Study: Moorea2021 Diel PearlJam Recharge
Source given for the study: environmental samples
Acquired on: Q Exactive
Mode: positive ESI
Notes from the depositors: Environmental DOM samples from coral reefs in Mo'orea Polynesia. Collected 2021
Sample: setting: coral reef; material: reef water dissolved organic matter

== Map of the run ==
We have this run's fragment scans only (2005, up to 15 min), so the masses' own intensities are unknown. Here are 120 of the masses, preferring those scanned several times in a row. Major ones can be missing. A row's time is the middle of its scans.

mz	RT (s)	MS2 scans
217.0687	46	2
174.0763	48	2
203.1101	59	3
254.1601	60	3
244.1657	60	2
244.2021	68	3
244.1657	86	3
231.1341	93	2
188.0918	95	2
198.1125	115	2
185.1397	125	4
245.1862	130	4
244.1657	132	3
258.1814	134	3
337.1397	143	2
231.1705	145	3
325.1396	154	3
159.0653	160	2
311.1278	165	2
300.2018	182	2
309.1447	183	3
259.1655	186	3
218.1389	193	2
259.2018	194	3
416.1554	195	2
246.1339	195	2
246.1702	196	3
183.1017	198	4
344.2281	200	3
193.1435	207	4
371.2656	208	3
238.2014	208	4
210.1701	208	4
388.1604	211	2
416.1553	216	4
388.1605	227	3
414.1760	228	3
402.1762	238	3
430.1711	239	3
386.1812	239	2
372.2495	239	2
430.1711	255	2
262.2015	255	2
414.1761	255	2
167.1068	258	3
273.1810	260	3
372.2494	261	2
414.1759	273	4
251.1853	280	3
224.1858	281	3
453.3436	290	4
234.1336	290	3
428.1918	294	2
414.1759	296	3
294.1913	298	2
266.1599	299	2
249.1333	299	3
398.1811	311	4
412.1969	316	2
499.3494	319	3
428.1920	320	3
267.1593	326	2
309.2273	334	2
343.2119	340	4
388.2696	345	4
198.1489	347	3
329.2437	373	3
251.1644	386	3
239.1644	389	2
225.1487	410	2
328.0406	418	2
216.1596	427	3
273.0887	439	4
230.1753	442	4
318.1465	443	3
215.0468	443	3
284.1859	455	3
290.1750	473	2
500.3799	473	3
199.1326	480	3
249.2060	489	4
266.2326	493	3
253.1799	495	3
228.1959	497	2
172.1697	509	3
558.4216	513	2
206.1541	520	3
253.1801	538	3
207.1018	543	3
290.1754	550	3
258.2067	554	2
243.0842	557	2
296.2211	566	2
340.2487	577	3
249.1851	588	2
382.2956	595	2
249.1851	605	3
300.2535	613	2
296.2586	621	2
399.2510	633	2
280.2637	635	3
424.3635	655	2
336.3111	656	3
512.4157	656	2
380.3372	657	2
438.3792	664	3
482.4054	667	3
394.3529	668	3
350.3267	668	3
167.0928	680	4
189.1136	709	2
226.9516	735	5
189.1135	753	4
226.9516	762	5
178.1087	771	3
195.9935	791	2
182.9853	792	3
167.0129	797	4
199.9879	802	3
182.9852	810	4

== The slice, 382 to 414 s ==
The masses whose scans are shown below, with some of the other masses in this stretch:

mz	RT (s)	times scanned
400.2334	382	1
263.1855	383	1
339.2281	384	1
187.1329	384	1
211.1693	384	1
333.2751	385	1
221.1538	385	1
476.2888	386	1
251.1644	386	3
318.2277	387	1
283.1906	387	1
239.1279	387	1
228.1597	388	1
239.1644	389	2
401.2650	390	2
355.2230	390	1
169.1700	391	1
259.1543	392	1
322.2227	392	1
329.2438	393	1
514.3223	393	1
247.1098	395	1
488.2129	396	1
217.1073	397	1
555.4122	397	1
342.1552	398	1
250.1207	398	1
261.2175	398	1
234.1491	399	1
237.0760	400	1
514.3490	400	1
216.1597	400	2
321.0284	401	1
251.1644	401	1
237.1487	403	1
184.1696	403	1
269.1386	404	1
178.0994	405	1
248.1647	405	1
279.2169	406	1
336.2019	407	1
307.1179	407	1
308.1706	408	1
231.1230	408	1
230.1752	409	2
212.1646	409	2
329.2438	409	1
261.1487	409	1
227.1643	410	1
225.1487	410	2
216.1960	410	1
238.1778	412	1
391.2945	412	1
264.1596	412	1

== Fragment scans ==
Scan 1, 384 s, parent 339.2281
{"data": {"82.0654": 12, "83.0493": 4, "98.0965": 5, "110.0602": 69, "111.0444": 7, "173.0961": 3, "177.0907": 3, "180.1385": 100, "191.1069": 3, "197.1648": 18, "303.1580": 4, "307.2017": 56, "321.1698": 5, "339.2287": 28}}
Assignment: Likely formula C18H30N2O4 ([M+H]+, ion C18H31N2O4+).
Peaks: 339.2287 = precursor | 307.2017 = C17H27N2O3+ | 197.1648 = C11H21N2O+ | 180.1385 = C11H18NO+ | 111.0444 = C6H7O2+ | 110.0602 = C6H8NO+ | 98.0965 = C6H12N+ | 82.0654 = C5H8N+

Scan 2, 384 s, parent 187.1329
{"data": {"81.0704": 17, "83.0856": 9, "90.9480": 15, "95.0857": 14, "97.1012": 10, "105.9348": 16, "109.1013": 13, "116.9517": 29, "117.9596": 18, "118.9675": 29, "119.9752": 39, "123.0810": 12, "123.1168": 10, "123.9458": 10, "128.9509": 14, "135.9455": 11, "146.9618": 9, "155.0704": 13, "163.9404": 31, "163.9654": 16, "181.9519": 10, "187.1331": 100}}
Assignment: The ion is C10H19O3+. A better scan would help confirm this. Some main peaks are unassigned, so the spectrum may be mixed.

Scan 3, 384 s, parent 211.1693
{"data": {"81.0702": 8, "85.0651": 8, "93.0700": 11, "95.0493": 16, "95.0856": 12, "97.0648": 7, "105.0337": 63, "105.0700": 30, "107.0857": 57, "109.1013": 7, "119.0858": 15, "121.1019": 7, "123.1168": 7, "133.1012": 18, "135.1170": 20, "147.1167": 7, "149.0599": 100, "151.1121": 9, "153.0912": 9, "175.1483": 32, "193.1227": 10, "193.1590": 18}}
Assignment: Likely formula C13H22O2 ([M+H]+, ion C13H23O2+).
Peaks: 193.1590 = C13H21O+ | 175.1483 = C13H19+ | 153.0912 = C9H13O2+ | 151.1121 = C10H15O+ | 147.1167 = C11H15+ | 135.1170 = C10H15+ | 133.1012 = C10H13+ | 123.1168 = C9H15+ | 121.1019 = C9H13+ | 109.1013 = C8H13+ | 107.0857 = C8H11+ | 105.0700 = C8H9+ | 97.0648 = C6H9O+ | 95.0856 = C7H11+ | 95.0493 = C6H7O+ | 93.0700 = C7H9+ | 85.0651 = C5H9O+ | 81.0702 = C6H9+

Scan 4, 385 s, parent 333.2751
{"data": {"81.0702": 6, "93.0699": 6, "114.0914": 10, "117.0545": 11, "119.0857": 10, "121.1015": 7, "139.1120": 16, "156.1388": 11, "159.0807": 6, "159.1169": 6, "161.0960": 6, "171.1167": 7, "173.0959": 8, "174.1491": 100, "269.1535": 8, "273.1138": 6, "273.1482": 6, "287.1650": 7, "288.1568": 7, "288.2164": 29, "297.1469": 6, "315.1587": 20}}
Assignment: Losses from the precursor: C2H7N to 288.2164. Fragments with one fitting formula: 174.1491 C9H20NO2+, 156.1388 C9H18NO+, 139.1120 C9H15O+, 121.1015 C9H13+, 119.0857 C9H11+, 117.0545 C5H9O3+, 114.0914 C6H12NO+, 93.0699 C7H9+, 81.0702 C6H9+. Tentative formulas, best first: C17H37N2O4+ 0.36.

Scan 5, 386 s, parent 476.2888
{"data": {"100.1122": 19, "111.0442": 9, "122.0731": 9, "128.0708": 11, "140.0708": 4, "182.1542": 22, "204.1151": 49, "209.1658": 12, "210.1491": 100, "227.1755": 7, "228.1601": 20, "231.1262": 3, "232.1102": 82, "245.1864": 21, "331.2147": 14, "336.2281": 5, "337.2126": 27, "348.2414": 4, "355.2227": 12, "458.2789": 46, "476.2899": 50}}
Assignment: Losses from the precursor: H2O to 458.2789. Fragments with one fitting formula: 128.0708 C6H10NO2+, 111.0442 C6H7O2+, 100.1122 C6H14N+. Tentative formulas, best first: C27H39N3NaO3+ 0.23.

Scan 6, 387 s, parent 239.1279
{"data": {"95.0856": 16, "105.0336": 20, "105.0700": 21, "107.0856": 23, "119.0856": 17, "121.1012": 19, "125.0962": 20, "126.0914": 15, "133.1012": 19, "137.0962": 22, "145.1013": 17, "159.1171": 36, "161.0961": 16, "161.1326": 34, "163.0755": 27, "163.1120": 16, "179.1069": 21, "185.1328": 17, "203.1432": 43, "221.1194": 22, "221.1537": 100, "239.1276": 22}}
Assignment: Likely formula C13H18O4 ([M+H]+, ion C13H19O4+).
Peaks: 239.1276 = precursor | 179.1069 = C11H15O2+ | 163.1120 = C11H15O+ | 163.0755 = C10H11O2+ | 161.1326 = C12H17+ | 161.0961 = C11H13O+ | 159.1171 = C12H15+ | 145.1013 = C11H13+ | 137.0962 = C9H13O+ | 133.1012 = C10H13+ | 125.0962 = C8H13O+ | 121.1012 = C9H13+ | 119.0856 = C9H11+ | 107.0856 = C8H11+ | 105.0700 = C8H9+ | 105.0336 = C7H5O+ | 95.0856 = C7H11+

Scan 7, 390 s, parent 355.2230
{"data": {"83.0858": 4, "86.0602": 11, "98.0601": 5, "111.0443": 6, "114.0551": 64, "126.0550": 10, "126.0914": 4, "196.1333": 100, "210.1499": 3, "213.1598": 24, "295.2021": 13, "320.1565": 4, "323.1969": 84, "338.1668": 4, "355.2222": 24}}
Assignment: Likely formula C18H30N2O5 ([M+H]+, ion C18H31N2O5+).
Peaks: 355.2222 = precursor | 323.1969 = C17H27N2O4+ | 295.2021 = C16H27N2O3+ | 213.1598 = C11H21N2O2+ | 196.1333 = C11H18NO2+ | 126.0550 = C6H8NO2+ | 114.0551 = C5H8NO2+ | 111.0443 = C6H7O2+ | 98.0601 = C5H8NO+ | 86.0602 = C4H8NO+ | 83.0858 = C6H11+

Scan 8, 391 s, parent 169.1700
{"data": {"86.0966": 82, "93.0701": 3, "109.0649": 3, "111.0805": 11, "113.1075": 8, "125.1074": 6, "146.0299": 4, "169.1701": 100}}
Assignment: Likely formula C10H20N2 ([M+H]+, ion C10H21N2+).
Peaks: 169.1701 = precursor | 125.1074 = C7H13N2+ | 113.1075 = C6H13N2+ | 86.0966 = C5H12N+

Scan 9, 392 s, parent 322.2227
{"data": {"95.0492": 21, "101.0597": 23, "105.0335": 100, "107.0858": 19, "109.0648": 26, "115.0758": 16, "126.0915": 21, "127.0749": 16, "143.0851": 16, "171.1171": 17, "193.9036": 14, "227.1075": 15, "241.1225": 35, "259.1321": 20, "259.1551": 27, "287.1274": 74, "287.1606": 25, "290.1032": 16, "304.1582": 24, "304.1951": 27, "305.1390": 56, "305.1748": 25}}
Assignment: Tentative composition C15H32NO6+.

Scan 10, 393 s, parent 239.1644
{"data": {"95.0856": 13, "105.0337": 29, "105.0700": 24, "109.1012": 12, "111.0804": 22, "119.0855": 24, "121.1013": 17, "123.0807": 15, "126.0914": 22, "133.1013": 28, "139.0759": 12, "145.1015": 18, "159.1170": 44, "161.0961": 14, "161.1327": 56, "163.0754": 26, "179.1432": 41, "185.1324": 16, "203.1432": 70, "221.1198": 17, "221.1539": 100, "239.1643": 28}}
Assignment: Likely formula C14H22O3 ([M+H]+, ion C14H23O3+).
Peaks: 239.1643 = precursor | 221.1539 = C14H21O2+ | 203.1432 = C14H19O+ | 185.1324 = C14H17+ | 179.1432 = C12H19O+ | 161.1327 = C12H17+ | 161.0961 = C11H13O+ | 159.1170 = C12H15+ | 145.1015 = C11H13+ | 139.0759 = C8H11O2+ | 133.1013 = C10H13+ | 123.0807 = C8H11O+ | 121.1013 = C9H13+ | 119.0855 = C9H11+ | 111.0804 = C7H11O+ | 109.1012 = C8H13+ | 105.0700 = C8H9+ | 105.0337 = C7H5O+ | 95.0856 = C7H11+

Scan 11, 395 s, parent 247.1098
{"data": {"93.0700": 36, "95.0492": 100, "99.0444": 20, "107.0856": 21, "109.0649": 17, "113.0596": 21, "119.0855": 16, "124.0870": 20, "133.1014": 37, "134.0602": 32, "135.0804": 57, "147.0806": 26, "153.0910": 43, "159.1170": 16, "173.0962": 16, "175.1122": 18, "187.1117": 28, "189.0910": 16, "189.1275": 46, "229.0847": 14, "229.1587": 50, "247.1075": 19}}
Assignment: Likely formula C13H14N2O3 ([M+H]+, ion C13H15N2O3+).
Peaks: 247.1075 = precursor | 189.0910 = C12H13O2+ | 175.1122 = C12H15O+ | 173.0962 = C12H13O+ | 159.1170 = C12H15+ | 153.0910 = C9H13O2+ | 147.0806 = C10H11O+ | 135.0804 = C9H11O+ | 134.0602 = C8H8NO+ | 133.1014 = C10H13+ | 119.0855 = C9H11+ | 113.0596 = C6H9O2+ | 109.0649 = C7H9O+ | 107.0856 = C8H11+ | 99.0444 = C5H7O2+ | 95.0492 = C6H7O+ | 93.0700 = C7H9+

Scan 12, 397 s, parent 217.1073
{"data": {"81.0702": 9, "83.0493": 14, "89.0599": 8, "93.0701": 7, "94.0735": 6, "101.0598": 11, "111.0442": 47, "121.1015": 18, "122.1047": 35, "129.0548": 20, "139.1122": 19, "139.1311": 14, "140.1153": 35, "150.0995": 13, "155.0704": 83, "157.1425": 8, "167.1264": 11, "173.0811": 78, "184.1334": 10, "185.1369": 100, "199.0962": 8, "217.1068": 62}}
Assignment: Tentative composition C10H17O5+. A better scan would help confirm this.
Peaks: 217.1068 = precursor | 199.0962 = C10H15O4+ | 173.0811 = C8H13O4+ | 155.0704 = C8H11O3+ | 139.1122 = C9H15O+ | 129.0548 = C6H9O3+ | 121.1015 = C9H13+ | 111.0442 = C6H7O2+ | 101.0598 = C5H9O2+ | 93.0701 = C7H9+ | 89.0599 = C4H9O2+ | 83.0493 = C5H7O+ | 81.0702 = C6H9+

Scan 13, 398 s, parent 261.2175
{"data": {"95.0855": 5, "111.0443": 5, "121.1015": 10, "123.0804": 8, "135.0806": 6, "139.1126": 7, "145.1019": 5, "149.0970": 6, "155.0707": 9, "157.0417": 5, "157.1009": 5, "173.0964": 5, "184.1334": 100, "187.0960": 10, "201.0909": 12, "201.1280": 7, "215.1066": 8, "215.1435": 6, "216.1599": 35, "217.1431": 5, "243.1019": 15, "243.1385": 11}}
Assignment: Tentative composition C13H29N2O3+. Another ion of the same compound would help confirm this.
Peaks: 216.1599 = C11H22NO3+ | 184.1334 = C10H18NO2+ | 139.1126 = C9H15O+ | 135.0806 = C9H11O+ | 123.0804 = C8H11O+ | 121.1015 = C9H13+ | 111.0443 = C6H7O2+ | 95.0855 = C7H11+

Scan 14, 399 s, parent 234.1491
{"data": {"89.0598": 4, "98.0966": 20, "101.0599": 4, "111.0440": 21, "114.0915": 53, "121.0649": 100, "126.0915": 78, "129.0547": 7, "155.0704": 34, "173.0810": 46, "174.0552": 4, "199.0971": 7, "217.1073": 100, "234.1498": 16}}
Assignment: The ion is C14H20NO2+.
Peaks: 234.1498 = precursor | 126.0915 = C7H12NO+ | 121.0649 = C8H9O+ | 114.0915 = C6H12NO+ | 111.0440 = C6H7O2+ | 101.0599 = C5H9O2+ | 98.0966 = C6H12N+

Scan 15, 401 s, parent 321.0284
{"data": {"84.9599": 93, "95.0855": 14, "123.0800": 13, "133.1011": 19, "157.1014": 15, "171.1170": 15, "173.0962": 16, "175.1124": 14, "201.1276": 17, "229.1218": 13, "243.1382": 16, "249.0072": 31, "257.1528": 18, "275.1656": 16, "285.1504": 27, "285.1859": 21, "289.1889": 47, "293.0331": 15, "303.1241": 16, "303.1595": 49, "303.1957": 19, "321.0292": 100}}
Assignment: Losses from the precursor: CO to 293.0331. Fragments with one fitting formula: 95.0855 C7H11+.

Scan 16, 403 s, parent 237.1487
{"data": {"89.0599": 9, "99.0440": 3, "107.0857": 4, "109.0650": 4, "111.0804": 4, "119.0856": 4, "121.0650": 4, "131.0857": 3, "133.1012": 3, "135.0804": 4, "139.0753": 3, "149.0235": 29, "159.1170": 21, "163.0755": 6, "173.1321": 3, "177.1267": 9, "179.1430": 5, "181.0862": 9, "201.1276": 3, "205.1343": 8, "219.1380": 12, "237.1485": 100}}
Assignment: Likely formula C14H20O3 ([M+H]+, ion C14H21O3+).
Peaks: 237.1485 = precursor | 219.1380 = C14H19O2+ | 201.1276 = C14H17O+ | 181.0862 = C10H13O3+ | 179.1430 = C12H19O+ | 177.1267 = C12H17O+ | 173.1321 = C13H17+ | 163.0755 = C10H11O2+ | 159.1170 = C12H15+ | 139.0753 = C8H11O2+ | 135.0804 = C9H11O+ | 133.1012 = C10H13+ | 131.0857 = C10H11+ | 121.0650 = C8H9O+ | 119.0856 = C9H11+ | 111.0804 = C7H11O+ | 109.0650 = C7H9O+ | 107.0857 = C8H11+ | 99.0440 = C5H7O2+

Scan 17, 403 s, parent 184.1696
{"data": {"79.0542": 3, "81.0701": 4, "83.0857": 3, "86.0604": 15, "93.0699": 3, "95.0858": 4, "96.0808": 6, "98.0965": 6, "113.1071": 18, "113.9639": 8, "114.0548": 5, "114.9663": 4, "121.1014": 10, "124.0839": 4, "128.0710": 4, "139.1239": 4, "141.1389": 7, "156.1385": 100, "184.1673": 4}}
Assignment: Likely formula C11H21NO ([M+H]+, ion C11H22NO+).
Peaks: 156.1385 = C9H18NO+ | 121.1014 = C9H13+ | 98.0965 = C6H12N+ | 96.0808 = C6H10N+ | 95.0858 = C7H11+ | 86.0604 = C4H8NO+

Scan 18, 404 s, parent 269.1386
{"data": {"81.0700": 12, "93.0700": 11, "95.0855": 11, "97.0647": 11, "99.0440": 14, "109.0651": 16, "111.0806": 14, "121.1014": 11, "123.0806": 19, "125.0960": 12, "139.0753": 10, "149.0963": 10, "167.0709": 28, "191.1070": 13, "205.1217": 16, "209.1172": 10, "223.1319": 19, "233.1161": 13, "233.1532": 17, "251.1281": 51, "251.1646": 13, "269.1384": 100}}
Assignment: Likely formula C14H20O5 ([M+H]+, ion C14H21O5+).
Peaks: 269.1384 = precursor | 251.1281 = C14H19O4+ | 209.1172 = C12H17O3+ | 205.1217 = C13H17O2+ | 191.1070 = C12H15O2+ | 167.0709 = C9H11O3+ | 149.0963 = C10H13O+ | 139.0753 = C8H11O2+ | 125.0960 = C8H13O+ | 123.0806 = C8H11O+ | 121.1014 = C9H13+ | 111.0806 = C7H11O+ | 109.0651 = C7H9O+ | 99.0440 = C5H7O2+ | 97.0647 = C6H9O+ | 95.0855 = C7H11+ | 93.0700 = C7H9+ | 81.0700 = C6H9+

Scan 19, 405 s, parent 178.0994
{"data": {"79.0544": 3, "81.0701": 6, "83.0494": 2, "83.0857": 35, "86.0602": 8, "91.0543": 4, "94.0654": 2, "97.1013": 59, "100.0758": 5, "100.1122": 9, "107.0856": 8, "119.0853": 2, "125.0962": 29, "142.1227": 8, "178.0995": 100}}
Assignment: [M+H]+ of C8H16ClNO; best candidate, uncertain: 8-chlorooctanamide, NC(=O)CCCCCCCCl. Class: Fatty Acyls.
Ranked candidates for C8H16ClNO [M+H]+: 8-chlorooctanamide, NC(=O)CCCCCCCCl, p=0.64 | none of these, p=0.36
Peaks: 178.0995 = precursor | 142.1227 = C8H16NO+ | 100.1122 = C6H14N+ | 100.0758 = C5H10NO+ | 97.1013 = C7H13+ | 86.0602 = C4H8NO+ | 83.0857 = C6H11+ | 81.0701 = C6H9+ | 79.0544 = C6H7+

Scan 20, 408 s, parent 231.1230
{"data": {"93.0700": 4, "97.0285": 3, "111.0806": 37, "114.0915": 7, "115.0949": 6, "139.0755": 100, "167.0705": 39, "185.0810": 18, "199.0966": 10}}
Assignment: Likely formula C11H18O5 ([M+H]+, ion C11H19O5+).
Peaks: 199.0966 = C10H15O4+ | 185.0810 = C9H13O4+ | 167.0705 = C9H11O3+ | 139.0755 = C8H11O2+ | 111.0806 = C7H11O+

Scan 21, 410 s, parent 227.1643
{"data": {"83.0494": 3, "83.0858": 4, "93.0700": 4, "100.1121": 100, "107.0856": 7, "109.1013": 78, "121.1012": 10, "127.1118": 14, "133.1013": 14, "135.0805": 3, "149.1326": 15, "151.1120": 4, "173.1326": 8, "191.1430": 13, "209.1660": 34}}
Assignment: Likely formula C13H22O3 ([M+H]+, ion C13H23O3+).

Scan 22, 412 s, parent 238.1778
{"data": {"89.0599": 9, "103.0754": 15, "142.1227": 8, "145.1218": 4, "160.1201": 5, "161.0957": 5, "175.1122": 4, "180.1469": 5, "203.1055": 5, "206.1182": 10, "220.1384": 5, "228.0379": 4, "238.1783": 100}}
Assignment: The ion is C12H25NNaO2+. Another ion of the same compound would help confirm this.

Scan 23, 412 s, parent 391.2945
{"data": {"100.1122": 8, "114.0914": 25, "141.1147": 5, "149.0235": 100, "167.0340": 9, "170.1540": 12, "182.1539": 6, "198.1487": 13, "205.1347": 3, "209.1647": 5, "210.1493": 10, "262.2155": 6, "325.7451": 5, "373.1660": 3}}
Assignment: Fragments with one fitting formula: 170.1540 C10H20NO+, 114.0914 C6H12NO+, 100.1122 C6H14N+. Tentative formulas, best first: C23H39N2O3+ 0.14.

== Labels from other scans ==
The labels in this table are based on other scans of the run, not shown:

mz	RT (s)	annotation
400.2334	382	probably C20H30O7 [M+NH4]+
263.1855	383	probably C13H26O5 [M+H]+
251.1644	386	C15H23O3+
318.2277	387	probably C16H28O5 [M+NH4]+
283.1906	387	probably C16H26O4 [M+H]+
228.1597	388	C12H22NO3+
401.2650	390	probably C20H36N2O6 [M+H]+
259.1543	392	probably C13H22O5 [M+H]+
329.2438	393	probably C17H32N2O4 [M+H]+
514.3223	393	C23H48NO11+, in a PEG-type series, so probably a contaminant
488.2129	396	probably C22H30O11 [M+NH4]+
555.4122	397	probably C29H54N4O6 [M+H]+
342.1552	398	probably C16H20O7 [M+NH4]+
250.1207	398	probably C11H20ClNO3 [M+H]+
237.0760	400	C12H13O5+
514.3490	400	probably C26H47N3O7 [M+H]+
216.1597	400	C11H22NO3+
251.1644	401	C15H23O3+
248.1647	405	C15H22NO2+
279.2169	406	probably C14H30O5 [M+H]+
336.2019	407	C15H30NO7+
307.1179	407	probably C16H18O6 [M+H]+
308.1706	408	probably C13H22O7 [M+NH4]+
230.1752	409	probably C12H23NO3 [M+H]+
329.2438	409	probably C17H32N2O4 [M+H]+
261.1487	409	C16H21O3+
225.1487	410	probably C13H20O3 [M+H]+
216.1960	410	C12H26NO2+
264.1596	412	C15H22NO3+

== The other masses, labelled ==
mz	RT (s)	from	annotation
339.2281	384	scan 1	probably C18H30N2O4 [M+H]+
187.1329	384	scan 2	probably C10H19O3+ (the spectrum may be mixed)
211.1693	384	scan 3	probably C13H22O2 [M+H]+
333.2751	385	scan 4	not assigned
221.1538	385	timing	probably [M+H-H2O]+ of the molecule that gives 239.1644 (C14H22O3)
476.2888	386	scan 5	not assigned
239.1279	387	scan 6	probably C13H18O4 [M+H]+
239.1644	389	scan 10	probably C14H22O3 [M+H]+
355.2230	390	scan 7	probably C18H30N2O5 [M+H]+
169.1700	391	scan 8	probably C10H20N2 [M+H]+
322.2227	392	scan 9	tentatively C15H32NO6+
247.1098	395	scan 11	probably C13H14N2O3 [M+H]+
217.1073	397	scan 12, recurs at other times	tentatively C10H17O5+ (perhaps background, or a peak's tail)
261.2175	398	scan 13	tentatively C13H29N2O3+
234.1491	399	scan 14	C14H20NO2+
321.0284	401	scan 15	not assigned
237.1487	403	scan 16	probably C14H20O3 [M+H]+
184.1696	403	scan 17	probably C11H21NO [M+H]+
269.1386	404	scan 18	probably C14H20O5 [M+H]+
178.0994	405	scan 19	tentatively 8-chlorooctanamide, C8H16ClNO [M+H]+
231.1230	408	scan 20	probably C11H18O5 [M+H]+
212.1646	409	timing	probably [M+H-H2O]+ of the molecule that gives 230.1752 (C12H23NO3)
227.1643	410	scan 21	probably C13H22O3 [M+H]+
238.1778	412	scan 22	probably C12H25NNaO2+
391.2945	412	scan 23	not assigned

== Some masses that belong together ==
- At 389 s, 2 masses probably come from one molecule, C14H22O3: 239.1644 [M+H]+ and 221.1538 [M+H-H2O]+.
- At 409 s, 2 masses probably come from one molecule, C12H23NO3: 230.1752 [M+H]+ and 212.1646 [M+H-H2O]+.